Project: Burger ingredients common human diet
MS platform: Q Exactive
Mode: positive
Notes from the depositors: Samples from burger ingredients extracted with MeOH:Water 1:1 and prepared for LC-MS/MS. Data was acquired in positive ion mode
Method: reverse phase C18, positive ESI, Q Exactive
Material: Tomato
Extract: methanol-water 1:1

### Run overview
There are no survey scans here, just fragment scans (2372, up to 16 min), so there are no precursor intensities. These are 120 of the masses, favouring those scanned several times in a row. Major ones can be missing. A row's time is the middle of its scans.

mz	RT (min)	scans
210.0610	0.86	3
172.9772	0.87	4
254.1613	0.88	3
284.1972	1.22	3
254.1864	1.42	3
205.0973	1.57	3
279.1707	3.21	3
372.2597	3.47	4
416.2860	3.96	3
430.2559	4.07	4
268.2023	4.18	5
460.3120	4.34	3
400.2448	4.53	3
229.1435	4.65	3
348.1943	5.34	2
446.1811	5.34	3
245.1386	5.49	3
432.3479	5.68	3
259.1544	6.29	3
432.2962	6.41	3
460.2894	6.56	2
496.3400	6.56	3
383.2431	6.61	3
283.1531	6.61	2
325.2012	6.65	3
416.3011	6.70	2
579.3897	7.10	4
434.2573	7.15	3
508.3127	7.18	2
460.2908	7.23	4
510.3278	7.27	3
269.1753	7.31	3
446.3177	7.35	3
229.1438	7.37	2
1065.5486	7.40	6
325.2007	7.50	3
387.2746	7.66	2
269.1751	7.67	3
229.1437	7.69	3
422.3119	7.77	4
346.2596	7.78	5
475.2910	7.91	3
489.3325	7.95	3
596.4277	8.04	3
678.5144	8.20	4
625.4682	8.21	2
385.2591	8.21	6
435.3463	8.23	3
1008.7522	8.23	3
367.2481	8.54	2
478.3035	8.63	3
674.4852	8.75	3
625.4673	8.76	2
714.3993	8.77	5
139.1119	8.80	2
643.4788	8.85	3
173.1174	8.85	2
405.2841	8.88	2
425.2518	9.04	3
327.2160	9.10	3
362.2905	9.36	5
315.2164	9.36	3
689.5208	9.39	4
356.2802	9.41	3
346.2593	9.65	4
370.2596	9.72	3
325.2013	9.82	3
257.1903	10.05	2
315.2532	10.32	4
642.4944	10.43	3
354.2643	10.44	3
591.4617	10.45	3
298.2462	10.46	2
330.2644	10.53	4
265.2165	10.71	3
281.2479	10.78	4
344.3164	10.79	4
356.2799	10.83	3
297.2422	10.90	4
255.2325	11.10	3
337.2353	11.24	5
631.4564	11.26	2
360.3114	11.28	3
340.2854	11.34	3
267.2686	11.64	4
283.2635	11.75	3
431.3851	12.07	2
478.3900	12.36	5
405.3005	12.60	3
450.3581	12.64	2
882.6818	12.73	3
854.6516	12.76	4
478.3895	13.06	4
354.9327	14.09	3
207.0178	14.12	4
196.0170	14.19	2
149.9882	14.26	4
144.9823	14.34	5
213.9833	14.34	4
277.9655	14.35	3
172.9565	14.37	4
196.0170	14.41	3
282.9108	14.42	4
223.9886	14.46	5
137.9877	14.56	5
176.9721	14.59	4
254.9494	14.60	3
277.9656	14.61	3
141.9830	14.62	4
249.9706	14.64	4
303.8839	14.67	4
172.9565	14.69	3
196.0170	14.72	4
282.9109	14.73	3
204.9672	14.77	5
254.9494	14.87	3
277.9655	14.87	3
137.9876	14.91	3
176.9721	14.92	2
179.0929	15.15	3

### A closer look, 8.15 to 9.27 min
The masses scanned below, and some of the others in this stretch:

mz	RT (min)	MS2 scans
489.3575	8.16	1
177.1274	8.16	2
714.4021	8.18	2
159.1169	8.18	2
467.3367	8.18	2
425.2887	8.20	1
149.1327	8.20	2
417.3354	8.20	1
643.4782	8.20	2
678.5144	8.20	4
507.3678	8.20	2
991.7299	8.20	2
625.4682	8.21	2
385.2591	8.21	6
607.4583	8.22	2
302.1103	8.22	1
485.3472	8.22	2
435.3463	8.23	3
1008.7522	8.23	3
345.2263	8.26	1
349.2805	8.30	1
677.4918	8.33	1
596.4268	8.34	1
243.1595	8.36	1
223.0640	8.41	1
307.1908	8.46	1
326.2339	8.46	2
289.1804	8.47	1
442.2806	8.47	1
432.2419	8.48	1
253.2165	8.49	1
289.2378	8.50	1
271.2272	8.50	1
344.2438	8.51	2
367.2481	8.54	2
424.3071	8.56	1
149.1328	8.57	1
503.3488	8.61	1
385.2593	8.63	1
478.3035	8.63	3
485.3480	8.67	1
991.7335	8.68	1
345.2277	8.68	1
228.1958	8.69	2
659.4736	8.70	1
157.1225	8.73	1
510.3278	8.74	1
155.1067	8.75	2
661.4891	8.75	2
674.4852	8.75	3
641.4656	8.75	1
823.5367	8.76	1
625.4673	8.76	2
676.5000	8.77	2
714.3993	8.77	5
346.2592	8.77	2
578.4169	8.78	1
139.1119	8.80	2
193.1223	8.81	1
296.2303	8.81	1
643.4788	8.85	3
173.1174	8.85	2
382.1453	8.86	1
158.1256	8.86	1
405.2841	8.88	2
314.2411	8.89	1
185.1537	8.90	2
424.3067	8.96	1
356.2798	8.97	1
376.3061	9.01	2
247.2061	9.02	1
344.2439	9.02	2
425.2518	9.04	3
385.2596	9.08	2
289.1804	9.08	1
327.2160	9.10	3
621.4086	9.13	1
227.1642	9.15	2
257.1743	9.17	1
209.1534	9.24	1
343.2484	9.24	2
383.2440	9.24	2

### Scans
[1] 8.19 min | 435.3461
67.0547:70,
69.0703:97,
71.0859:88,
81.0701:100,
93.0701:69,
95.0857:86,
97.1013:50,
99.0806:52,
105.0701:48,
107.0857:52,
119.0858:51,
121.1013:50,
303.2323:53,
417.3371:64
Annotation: Ion formula C27H47O4+; adduct and structure open. Confidence 0.97.
Annotated peaks:
- 417.3371: C27H45O3+ (H2O lost)
- 303.2323: C20H31O2+
- 119.0858: C9H11+
- 107.0857: C8H11+
- 105.0701: C8H9+
- 99.0806: C6H11O+
- 97.1013: C7H13+
- 95.0857: C7H11+
- 93.0701: C7H9+
- 81.0701: C6H9+
- 71.0859: C5H11+
- 69.0703: C5H9+
- 67.0547: C5H7+

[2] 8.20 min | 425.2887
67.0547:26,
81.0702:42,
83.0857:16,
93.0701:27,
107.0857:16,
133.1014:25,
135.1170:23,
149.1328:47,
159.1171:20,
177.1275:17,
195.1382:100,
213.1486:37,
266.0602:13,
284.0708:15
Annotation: Ion formula C24H41O6+; adduct and structure open. Confidence 0.97.
Annotated peaks:
- 213.1486: C12H21O3+
- 195.1382: C12H19O2+
- 177.1275: C12H17O+
- 159.1171: C12H15+
- 149.1328: C11H17+
- 135.1170: C10H15+
- 133.1014: C10H13+
- 107.0857: C8H11+
- 93.0701: C7H9+
- 83.0857: C6H11+
- 81.0702: C6H9+
- 67.0547: C5H7+

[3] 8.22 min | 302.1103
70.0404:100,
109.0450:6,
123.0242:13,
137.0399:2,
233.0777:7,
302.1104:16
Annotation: Putatively flutriafol (C16H13F2N3O, [M+H]+): OC(Cn1cncn1)(c1ccc(F)cc1)c1ccccc1F.
Annotated peaks:
- 302.1104: C16H14F2N3O+ (precursor)
- 233.0777: C14H11F2O+ (C2H3N3 lost)
- 137.0399: C8H6FO+
- 123.0242: C7H4FO+
- 109.0450: C7H6F+ fluorobenzyl

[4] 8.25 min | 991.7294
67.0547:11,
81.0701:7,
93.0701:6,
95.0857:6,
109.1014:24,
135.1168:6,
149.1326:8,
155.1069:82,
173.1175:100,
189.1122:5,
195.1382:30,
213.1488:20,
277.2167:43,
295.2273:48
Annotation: Low-mass fragments fit 173.1175 C9H17O3+, 155.1069 C9H15O2+, 149.1326 C11H17+, 135.1168 C10H15+, 109.1014 C8H13+, 95.0857 C7H11+, 93.0701 C7H9+, 81.0701 C6H9+, 67.0547 C5H7+.

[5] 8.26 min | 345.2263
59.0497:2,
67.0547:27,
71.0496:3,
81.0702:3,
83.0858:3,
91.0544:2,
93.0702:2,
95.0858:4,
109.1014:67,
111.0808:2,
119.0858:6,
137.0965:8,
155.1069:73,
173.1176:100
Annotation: Best ion formula, uncertain: C18H33O6+. Confidence 0.57.
Annotated peaks:
- 173.1176: C9H17O3+
- 155.1069: C9H15O2+
- 137.0965: C9H13O+
- 119.0858: C9H11+
- 109.1014: C8H13+
- 95.0858: C7H11+
- 67.0547: C5H7+

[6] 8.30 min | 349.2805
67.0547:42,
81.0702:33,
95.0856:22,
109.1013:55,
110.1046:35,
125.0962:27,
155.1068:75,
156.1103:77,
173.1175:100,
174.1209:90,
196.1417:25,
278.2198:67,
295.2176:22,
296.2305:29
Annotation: Low-mass fragments fit 125.0962 C8H13O+, 109.1013 C8H13+, 95.0856 C7H11+, 81.0702 C6H9+, 67.0547 C5H7+.

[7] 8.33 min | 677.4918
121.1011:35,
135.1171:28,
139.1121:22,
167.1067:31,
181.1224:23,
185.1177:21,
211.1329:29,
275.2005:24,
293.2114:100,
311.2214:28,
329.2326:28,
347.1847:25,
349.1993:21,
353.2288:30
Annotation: Low-mass fragments fit 139.1121 C9H15O+, 135.1171 C10H15+.

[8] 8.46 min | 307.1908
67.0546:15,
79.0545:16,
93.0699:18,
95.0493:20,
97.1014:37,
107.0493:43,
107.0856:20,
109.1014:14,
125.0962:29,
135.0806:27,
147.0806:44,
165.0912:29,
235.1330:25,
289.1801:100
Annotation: A weak lead: FA 18:5;O2, C18H26O4, [M+H]+. Confidence 0.68.
Annotated peaks:
- 289.1801: C18H25O3+ (H2O lost)
- 235.1330: C14H19O3+ (C4H8O lost)
- 165.0912: C10H13O2+
- 147.0806: C10H11O+
- 135.0806: C9H11O+
- 125.0962: C8H13O+
- 109.1014: C8H13+
- 107.0856: C8H11+
- 107.0493: C7H7O+
- 97.1014: C7H13+
- 95.0493: C6H7O+
- 93.0699: C7H9+
- 79.0545: C6H7+
- 67.0546: C5H7+

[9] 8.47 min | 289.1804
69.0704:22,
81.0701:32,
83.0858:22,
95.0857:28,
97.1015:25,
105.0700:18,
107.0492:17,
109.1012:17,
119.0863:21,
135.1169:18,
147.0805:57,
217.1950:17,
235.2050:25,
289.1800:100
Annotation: Comes out with scan 8, and the two masses fit one molecule, C18H26O4, as [M+H]+ there and [M+H-H2O]+ here. That would make the ion C18H25O3+.
Annotated peaks:
- 289.1800: C18H25O3+ (precursor)
- 147.0805: C10H11O+
- 135.1169: C10H15+
- 119.0863: C9H11+
- 109.1012: C8H13+
- 107.0492: C7H7O+
- 105.0700: C8H9+
- 97.1015: C7H13+
- 95.0857: C7H11+
- 83.0858: C6H11+
- 81.0701: C6H9+
- 69.0704: C5H9+

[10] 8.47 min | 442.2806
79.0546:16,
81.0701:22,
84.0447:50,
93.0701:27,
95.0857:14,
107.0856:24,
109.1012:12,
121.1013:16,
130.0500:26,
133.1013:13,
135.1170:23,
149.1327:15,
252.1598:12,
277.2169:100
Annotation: Best ion formula, uncertain: C23H40NO7+. Confidence 0.80.
Annotated peaks:
- 277.2169: C18H29O2+
- 252.1598: C14H22NO3+
- 149.1327: C11H17+
- 135.1170: C10H15+
- 133.1013: C10H13+
- 109.1012: C8H13+
- 107.0856: C8H11+
- 95.0857: C7H11+
- 93.0701: C7H9+
- 81.0701: C6H9+
- 79.0546: C6H7+

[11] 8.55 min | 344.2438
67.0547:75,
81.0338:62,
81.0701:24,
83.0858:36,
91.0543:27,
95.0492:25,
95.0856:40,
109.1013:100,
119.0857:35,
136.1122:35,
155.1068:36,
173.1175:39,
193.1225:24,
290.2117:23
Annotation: Ion formula C18H34NO5+; adduct and structure open. This ion alone may not settle the call. Confidence 0.92.
Annotated peaks:
- 290.2117: C18H28NO2+ (3 H2O lost)
- 173.1175: C9H17O3+
- 155.1068: C9H15O2+
- 136.1122: C9H14N+
- 119.0857: C9H11+
- 109.1013: C8H13+
- 95.0856: C7H11+
- 95.0492: C6H7O+
- 91.0543: C7H7+
- 83.0858: C6H11+
- 81.0701: C6H9+
- 81.0338: C5H5O+
- 67.0547: C5H7+

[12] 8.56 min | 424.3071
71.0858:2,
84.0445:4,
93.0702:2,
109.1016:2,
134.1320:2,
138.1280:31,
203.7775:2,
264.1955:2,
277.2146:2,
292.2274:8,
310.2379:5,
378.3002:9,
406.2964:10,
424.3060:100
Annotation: Ion formula C24H42NO5+; adduct and structure open. Confidence 0.98.
Annotated peaks:
- 424.3060: C24H42NO5+ (precursor)
- 406.2964: C24H40NO4+ (H2O lost)
- 378.3002: C23H40NO3+ (CH2O2 lost)
- 310.2379: C18H32NO3+
- 292.2274: C18H30NO2+
- 264.1955: C16H26NO2+
- 138.1280: C9H16N+
- 109.1016: C8H13+
- 93.0702: C7H9+
- 84.0445: C4H6NO+
- 71.0858: C5H11+

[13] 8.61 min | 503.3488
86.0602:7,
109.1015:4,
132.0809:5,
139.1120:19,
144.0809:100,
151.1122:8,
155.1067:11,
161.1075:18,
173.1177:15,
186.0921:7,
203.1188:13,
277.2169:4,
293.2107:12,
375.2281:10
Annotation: Best ion formula, uncertain: C29H47N2O5+. Confidence 0.59.
Annotated peaks:
- 375.2281: C21H31N2O4+
- 293.2107: C18H29O3+
- 203.1188: C12H15N2O+
- 186.0921: C12H12NO+
- 173.1177: C9H17O3+
- 161.1075: C10H13N2+
- 155.1067: C9H15O2+
- 151.1122: C10H15O+
- 144.0809: C10H10N+
- 139.1120: C9H15O+
- 132.0809: C9H10N+
- 109.1015: C8H13+
- 86.0602: C4H8NO+
Possible structures for C29H43NO5 [M+NH4]+ (probability):
- 0.10 CC(=Cc1ccc(C)cn1)C1CC2CC2CCCC(C)C(O)C(C)C(=O)C(C)(C)C(O)CC(=O)O1
- 0.04 CCC1C(=O)C(C)(C)C(O)CC(=O)OC(C(C)=Cc2ccccn2)CC=C(C)CCCC(C)C1O
- 0.86 something else

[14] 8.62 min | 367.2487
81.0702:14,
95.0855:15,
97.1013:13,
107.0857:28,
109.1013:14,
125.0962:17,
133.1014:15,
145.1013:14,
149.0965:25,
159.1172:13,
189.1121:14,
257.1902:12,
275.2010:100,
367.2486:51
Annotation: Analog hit: FA 18:2;O3 | [M+H-H2O]+ | delta +56.0262 | +C3H4O. That gives C21H35O5+. The scaffold is a hypothesis.
Annotated peaks:
- 367.2486: C21H35O5+ (precursor)
- 275.2010: C18H27O2+ (C3H8O3 lost)
- 257.1902: C18H25O+
- 159.1172: C12H15+
- 149.0965: C10H13O+
- 145.1013: C11H13+
- 133.1014: C10H13+
- 125.0962: C8H13O+
- 109.1013: C8H13+
- 107.0857: C8H11+
- 97.1013: C7H13+
- 95.0855: C7H11+
- 81.0702: C6H9+

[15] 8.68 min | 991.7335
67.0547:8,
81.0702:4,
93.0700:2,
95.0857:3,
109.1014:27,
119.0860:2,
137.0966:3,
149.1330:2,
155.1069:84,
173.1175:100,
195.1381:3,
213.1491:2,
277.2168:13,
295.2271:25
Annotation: Low-mass fragments fit 173.1175 C9H17O3+, 155.1069 C9H15O2+, 109.1014 C8H13+, 67.0547 C5H7+.

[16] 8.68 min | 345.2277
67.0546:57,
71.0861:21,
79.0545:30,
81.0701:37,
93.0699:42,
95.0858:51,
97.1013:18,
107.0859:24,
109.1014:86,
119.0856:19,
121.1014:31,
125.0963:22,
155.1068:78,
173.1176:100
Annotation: The ion at 173.1176 would be the monomer if this is a proton-bound dimer. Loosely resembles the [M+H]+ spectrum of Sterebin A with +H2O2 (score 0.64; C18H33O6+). Tentative formulas, best first: C18H33O6+ 0.86. The first would be C18H32O6 as [M+H]+. Under C18H33O6+: assigned product ions: 173.1176 C9H17O3+, 155.1068 C9H15O2+, 125.0963 C8H13O+, 119.0856 C9H11+, 109.1014 C8H13+, 107.0859 C8H11+, 97.1013 C7H13+, 95.0858 C7H11+, 93.0699 C7H9+, 81.0701 C6H9+, 79.0545 C6H7+, 71.0861 C5H11+, 67.0546 C5H7+.

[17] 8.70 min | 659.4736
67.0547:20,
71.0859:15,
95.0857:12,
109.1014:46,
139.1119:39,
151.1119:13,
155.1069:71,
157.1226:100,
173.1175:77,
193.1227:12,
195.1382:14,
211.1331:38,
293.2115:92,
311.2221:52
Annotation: Tentative formulas, best first: C36H67O10+ 0.83. The first would be C36H66O10 as [M+H]+. Under C36H67O10+: assigned ions: 311.2221 C18H31O4+, 293.2115 C18H29O3+, 211.1331 C12H19O3+, 195.1382 C12H19O2+, 193.1227 C12H17O2+, 173.1175 C9H17O3+, 157.1226 C9H17O2+, 155.1069 C9H15O2+, 151.1119 C10H15O+, 139.1119 C9H15O+, 109.1014 C8H13+, 95.0857 C7H11+, 71.0859 C5H11+, 67.0547 C5H7+.

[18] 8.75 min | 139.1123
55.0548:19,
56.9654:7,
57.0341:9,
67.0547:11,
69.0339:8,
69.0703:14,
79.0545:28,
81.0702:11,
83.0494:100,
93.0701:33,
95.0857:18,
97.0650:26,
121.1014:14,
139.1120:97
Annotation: Likely formula C9H14O ([M+H]+, ion C9H15O+). Confidence 0.82.
Annotated peaks:
- 139.1120: C9H15O+ (precursor)
- 97.0650: C6H9O+ (C3H6 lost)
- 95.0857: C7H11+ (C2H4O lost)
- 93.0701: C7H9+ (C2H6O lost)
- 83.0494: C5H7O+ (C4H8 lost)
- 81.0702: C6H9+ (C3H6O lost)
- 79.0545: C6H7+ (C3H8O lost)
- 69.0703: C5H9+ (C4H6O lost)
- 69.0339: C4H5O+ (C5H10 lost)
- 67.0547: C5H7+ (C4H8O lost)
- 57.0341: C3H5O+ (C6H10 lost)
- 55.0548: C4H7+ (C5H8O lost)
Possible structures for C9H14O [M+H]+ (probability):
- 0.42 2,4-Nonadienal, CCCCC=CC=CC=O
- 0.09 2-pentylfuran, CCCCCc1ccco1
- 0.49 something else

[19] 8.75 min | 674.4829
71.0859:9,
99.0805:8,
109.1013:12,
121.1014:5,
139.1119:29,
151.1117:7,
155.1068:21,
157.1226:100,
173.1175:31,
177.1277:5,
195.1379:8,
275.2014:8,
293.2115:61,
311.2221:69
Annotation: Best ion formula, uncertain: C36H68NO10+. Confidence 0.50.
Annotated peaks:
- 311.2221: C18H31O4+
- 293.2115: C18H29O3+
- 275.2014: C18H27O2+
- 195.1379: C12H19O2+
- 177.1277: C12H17O+
- 173.1175: C9H17O3+
- 157.1226: C9H17O2+
- 155.1068: C9H15O2+
- 151.1117: C10H15O+
- 139.1119: C9H15O+
- 109.1013: C8H13+
- 99.0805: C6H11O+
- 71.0859: C5H11+

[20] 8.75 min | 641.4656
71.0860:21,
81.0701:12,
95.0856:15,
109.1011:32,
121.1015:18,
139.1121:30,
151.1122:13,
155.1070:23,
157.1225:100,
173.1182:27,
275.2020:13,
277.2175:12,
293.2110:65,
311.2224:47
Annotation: Tentative formulas, best first: C35H66N2O6P+ 0.11. Low-mass fragments fit 157.1225 C9H17O2+, 155.1070 C9H15O2+, 151.1122 C10H15O+, 139.1121 C9H15O+, 109.1011 C8H13+, 95.0856 C7H11+, 81.0701 C6H9+, 71.0860 C5H11+.

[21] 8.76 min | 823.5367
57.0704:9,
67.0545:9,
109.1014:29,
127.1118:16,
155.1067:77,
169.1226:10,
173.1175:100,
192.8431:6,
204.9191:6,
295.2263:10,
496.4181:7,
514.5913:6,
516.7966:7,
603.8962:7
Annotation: Low-mass fragments fit 173.1175 C9H17O3+, 169.1226 C10H17O2+, 155.1067 C9H15O2+, 127.1118 C8H15O+, 109.1014 C8H13+, 67.0545 C5H7+, 57.0704 C4H9+.

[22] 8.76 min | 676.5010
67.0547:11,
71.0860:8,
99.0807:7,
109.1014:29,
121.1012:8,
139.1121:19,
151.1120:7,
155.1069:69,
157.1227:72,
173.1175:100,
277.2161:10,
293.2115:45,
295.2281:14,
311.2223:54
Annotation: Best ion formula, uncertain: C36H70NO10+. Confidence 0.50.
Annotated peaks:
- 311.2223: C18H31O4+
- 295.2281: C18H31O3+
- 293.2115: C18H29O3+
- 277.2161: C18H29O2+
- 173.1175: C9H17O3+
- 157.1227: C9H17O2+
- 155.1069: C9H15O2+
- 151.1120: C10H15O+
- 139.1121: C9H15O+
- 109.1014: C8H13+
- 99.0807: C6H11O+
- 71.0860: C5H11+
- 67.0547: C5H7+

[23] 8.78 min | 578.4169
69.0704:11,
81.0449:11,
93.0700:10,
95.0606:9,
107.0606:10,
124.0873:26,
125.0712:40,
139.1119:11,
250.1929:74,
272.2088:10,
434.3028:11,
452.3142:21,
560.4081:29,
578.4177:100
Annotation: Best ion formula, uncertain: C32H56N3O6+. Confidence 0.59.
Annotated peaks:
- 578.4177: C32H56N3O6+ (precursor)
- 560.4081: C32H54N3O5+ (H2O lost)
- 434.3028: C24H40N3O4+
- 250.1929: C16H26O2+•
- 139.1119: C9H15O+
- 125.0712: C6H9N2O+
- 124.0873: C6H10N3+
- 107.0606: C6H7N2+
- 95.0606: C5H7N2+
- 93.0700: C7H9+
- 81.0449: C4H5N2+
- 69.0704: C5H9+

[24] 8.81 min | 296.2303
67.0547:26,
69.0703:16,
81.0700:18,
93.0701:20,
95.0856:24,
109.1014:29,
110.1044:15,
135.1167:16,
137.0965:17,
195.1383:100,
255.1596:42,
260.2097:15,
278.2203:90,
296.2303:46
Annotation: Likely formula C18H30O3 ([M+H]+, ion C18H31O3+). The selected precursor is its M+1 isotope peak. Confidence 0.89.

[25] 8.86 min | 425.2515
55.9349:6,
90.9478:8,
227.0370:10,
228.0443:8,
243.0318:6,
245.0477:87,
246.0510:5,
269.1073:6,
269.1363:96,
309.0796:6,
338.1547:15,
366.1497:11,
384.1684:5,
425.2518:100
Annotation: Best ion formula, uncertain: C21H38NaO7+.

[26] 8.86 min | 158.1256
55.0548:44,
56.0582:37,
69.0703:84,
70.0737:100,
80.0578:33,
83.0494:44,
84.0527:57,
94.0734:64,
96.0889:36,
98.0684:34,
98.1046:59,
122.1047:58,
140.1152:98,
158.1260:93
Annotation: Ion formula C9H17O2+; adduct and structure open. The selected precursor is its M+1 isotope peak.

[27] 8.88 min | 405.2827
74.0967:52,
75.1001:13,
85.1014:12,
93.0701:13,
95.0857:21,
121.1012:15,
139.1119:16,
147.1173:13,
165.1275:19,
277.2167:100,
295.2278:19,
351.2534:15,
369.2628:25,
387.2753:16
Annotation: Precursor loses 2 H2O to 369.2628. Low-mass fragments fit 165.1275 C11H17O+, 147.1173 C11H15+, 139.1119 C9H15O+, 95.0857 C7H11+, 93.0701 C7H9+, 85.1014 C6H13+, 74.0967 C4H12N+.

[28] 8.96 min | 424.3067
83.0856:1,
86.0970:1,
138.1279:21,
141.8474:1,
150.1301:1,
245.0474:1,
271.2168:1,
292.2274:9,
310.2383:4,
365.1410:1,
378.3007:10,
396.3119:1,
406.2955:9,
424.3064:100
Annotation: Ion formula C24H42NO5+; adduct and structure open. Confidence 0.98.
Annotated peaks:
- 424.3064: C24H42NO5+ (precursor)
- 406.2955: C24H40NO4+ (H2O lost)
- 396.3119: C23H42NO4+ (CO lost)
- 378.3007: C23H40NO3+ (CH2O2 lost)
- 310.2383: C18H32NO3+
- 292.2274: C18H30NO2+
- 138.1279: C9H16N+
- 86.0970: C5H12N+
- 83.0856: C6H11+

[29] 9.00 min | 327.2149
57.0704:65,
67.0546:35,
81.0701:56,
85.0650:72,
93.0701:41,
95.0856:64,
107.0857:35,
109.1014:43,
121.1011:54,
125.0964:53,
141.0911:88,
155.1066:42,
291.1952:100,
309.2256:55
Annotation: Precursor loses 2 H2O to 291.1952. Low-mass fragments fit 155.1066 C9H15O2+, 141.0911 C8H13O2+, 125.0964 C8H13O+, 109.1014 C8H13+, 107.0857 C8H11+, 95.0856 C7H11+, 93.0701 C7H9+, 85.0650 C5H9O+, 81.0701 C6H9+, 67.0546 C5H7+, 57.0704 C4H9+.

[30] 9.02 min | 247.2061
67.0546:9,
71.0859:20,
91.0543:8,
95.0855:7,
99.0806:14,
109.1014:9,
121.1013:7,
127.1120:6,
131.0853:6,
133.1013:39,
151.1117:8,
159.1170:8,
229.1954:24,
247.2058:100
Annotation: Ion formula C17H27O+; adduct and structure open. Confidence 1.00.
Annotated peaks:
- 247.2058: C17H27O+ (precursor)
- 229.1954: C17H25+ (H2O lost)
- 159.1170: C12H15+ (C5H12O lost)
- 151.1117: C10H15O+ (C7H12 lost)
- 133.1013: C10H13+
- 131.0853: C10H11+
- 127.1120: C8H15O+
- 109.1014: C8H13+
- 99.0806: C6H11O+
- 95.0855: C7H11+
- 91.0543: C7H7+
- 71.0859: C5H11+
- 67.0546: C5H7+

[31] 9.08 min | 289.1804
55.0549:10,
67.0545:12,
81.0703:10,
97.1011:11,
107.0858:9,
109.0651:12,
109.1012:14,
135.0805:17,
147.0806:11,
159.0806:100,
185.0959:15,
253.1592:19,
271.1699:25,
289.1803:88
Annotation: Ion formula C18H25O3+; adduct and structure open. Confidence 1.00.
Annotated peaks:
- 289.1803: C18H25O3+ (precursor)
- 271.1699: C18H23O2+ (H2O lost)
- 253.1592: C18H21O+ (2 H2O lost)
- 185.0959: C13H13O+
- 159.0806: C11H11O+
- 147.0806: C10H11O+
- 135.0805: C9H11O+
- 109.1012: C8H13+
- 109.0651: C7H9O+
- 107.0858: C8H11+
- 97.1011: C7H13+
- 81.0703: C6H9+
- 67.0545: C5H7+
- 55.0549: C4H7+

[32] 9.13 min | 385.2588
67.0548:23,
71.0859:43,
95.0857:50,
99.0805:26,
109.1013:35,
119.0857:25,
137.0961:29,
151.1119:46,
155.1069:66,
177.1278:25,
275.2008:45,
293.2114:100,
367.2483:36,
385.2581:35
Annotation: Ion formula C21H37O6+; adduct and structure open. Confidence 0.92.
Annotated peaks:
- 385.2581: C21H37O6+ (precursor)
- 367.2483: C21H35O5+ (H2O lost)
- 293.2114: C18H29O3+ (C3H8O3 lost)
- 275.2008: C18H27O2+
- 177.1278: C12H17O+
- 155.1069: C9H15O2+
- 151.1119: C10H15O+
- 137.0961: C9H13O+
- 119.0857: C9H11+
- 109.1013: C8H13+
- 99.0805: C6H11O+
- 95.0857: C7H11+
- 71.0859: C5H11+
- 67.0548: C5H7+

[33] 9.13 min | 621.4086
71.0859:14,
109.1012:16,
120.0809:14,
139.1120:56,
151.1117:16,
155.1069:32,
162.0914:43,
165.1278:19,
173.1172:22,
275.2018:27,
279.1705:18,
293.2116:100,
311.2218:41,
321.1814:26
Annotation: Tentative formulas, best first: C32H58N2NaO8+ 0.24. Low-mass fragments fit 173.1172 C9H17O3+, 165.1278 C11H17O+, 155.1069 C9H15O2+, 151.1117 C10H15O+, 139.1120 C9H15O+, 120.0809 C8H10N+, 109.1012 C8H13+, 71.0859 C5H11+.

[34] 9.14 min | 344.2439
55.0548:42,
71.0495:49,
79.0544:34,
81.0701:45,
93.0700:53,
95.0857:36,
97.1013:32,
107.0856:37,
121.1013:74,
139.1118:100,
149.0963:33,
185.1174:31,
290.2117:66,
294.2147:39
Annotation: Best ion formula, uncertain: C18H34NO5+. This ion alone may not settle the call. Confidence 0.81.
Annotated peaks:
- 290.2117: C18H28NO2+ (3 H2O lost)
- 185.1174: C10H17O3+
- 149.0963: C10H13O+
- 139.1118: C9H15O+
- 107.0856: C8H11+
- 97.1013: C7H13+
- 95.0857: C7H11+
- 93.0700: C7H9+
- 81.0701: C6H9+
- 79.0544: C6H7+
- 71.0495: C4H7O+
- 55.0548: C4H7+

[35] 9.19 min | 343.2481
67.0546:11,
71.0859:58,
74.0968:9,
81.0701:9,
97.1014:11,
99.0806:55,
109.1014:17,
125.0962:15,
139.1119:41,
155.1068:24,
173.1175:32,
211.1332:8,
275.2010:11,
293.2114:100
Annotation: Likely formula C19H34O5 ([M+H]+, ion C19H35O5+). Confidence 0.94.
Annotated peaks:
- 293.2114: C18H29O3+
- 275.2010: C18H27O2+
- 211.1332: C12H19O3+
- 173.1175: C9H17O3+
- 155.1068: C9H15O2+
- 139.1119: C9H15O+
- 125.0962: C8H13O+
- 109.1014: C8H13+
- 99.0806: C6H11O+
- 97.1014: C7H13+
- 81.0701: C6H9+
- 71.0859: C5H11+
- 67.0546: C5H7+

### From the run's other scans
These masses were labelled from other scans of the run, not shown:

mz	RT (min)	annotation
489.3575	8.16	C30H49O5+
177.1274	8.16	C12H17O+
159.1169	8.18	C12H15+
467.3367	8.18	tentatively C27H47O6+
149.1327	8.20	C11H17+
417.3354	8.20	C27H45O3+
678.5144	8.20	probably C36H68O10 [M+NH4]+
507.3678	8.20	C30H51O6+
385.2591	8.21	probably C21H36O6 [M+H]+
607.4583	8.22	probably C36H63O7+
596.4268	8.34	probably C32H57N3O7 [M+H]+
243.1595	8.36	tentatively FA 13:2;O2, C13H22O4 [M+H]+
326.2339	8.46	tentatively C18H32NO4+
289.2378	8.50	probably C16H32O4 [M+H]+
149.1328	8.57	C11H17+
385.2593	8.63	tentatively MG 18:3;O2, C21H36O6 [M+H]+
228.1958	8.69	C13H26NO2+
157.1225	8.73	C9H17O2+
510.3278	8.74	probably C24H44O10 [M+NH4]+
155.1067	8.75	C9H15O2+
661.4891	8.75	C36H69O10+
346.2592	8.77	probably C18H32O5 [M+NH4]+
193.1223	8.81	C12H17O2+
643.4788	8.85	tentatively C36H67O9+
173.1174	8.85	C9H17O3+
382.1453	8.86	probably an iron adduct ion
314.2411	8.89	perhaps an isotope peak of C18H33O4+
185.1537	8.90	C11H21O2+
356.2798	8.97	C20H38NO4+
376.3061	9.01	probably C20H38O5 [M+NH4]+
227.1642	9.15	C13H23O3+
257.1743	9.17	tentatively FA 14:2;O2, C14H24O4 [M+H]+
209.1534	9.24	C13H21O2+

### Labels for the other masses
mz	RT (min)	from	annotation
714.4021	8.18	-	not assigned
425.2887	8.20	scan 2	C24H41O6+
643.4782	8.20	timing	probably [M+H-H2O]+ of the molecule that gives 678.5144 (C36H68O10)
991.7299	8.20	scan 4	not assigned
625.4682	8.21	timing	probably [M+H-2H2O]+ of the molecule that gives 678.5144 (C36H68O10)
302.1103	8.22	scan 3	putatively flutriafol, C16H13F2N3O [M+H]+
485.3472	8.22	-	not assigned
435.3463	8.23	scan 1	C27H47O4+
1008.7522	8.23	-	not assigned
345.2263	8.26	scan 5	tentatively C18H33O6+
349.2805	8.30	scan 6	not assigned
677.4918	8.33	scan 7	not assigned
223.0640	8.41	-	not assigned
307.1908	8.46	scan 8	tentatively FA 18:5;O2, C18H26O4 [M+H]+
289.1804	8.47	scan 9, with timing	probably [M+H-H2O]+ of the molecule that gives 307.1908 (tentatively FA 18:5;O2)
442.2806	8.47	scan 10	tentatively C23H40NO7+
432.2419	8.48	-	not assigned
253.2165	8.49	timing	probably [M+H-2H2O]+ of the molecule that gives 289.2378 (C16H32O4)
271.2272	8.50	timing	probably [M+H-H2O]+ of the molecule that gives 289.2378 (C16H32O4)
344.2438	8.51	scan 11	probably C18H34NO5+
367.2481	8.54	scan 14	C21H35O5+
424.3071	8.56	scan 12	C24H42NO5+
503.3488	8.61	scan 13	tentatively C29H47N2O5+
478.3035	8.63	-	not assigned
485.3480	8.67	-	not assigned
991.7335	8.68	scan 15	not assigned
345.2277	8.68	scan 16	not assigned
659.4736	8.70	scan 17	not assigned
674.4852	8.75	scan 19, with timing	probably [2M+NH4]+ of the molecule that gives 346.2592 (C18H32O5)
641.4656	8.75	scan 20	not assigned
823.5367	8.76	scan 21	not assigned
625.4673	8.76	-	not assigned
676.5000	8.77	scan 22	tentatively C36H70NO10+
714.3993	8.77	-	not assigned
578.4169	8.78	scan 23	tentatively C32H56N3O6+
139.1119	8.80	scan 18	probably C9H14O [M+H]+
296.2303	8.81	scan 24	perhaps an isotope peak of C18H31O3+
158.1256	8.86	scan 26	perhaps an isotope peak of C9H17O2+
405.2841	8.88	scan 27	not assigned
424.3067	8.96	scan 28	C24H42NO5+
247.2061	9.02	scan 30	C17H27O+
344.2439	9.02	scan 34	tentatively C18H34NO5+
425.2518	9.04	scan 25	tentatively C21H38NaO7+
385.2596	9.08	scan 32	C21H37O6+
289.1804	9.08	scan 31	C18H25O3+
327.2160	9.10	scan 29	not assigned
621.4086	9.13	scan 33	not assigned
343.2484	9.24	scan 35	probably C19H34O5 [M+H]+
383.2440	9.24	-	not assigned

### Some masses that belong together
- At 8.20 min, 3 masses probably come from one molecule, C36H68O10: 678.5144 [M+NH4]+, 643.4782 [M+H-H2O]+ and 625.4682 [M+H-2H2O]+.
- At 8.46 min, 2 masses probably come from one molecule, tentatively FA 18:5;O2 (C18H26O4): 307.1908 [M+H]+ and 289.1804 [M+H-H2O]+.
- At 8.50 min, 3 masses probably come from one molecule, C16H32O4: 289.2378 [M+H]+, 271.2272 [M+H-H2O]+ and 253.2165 [M+H-2H2O]+.
- At 8.77 min, 2 masses probably come from one molecule, C18H32O5: 346.2592 [M+NH4]+ and 674.4852 [2M+NH4]+.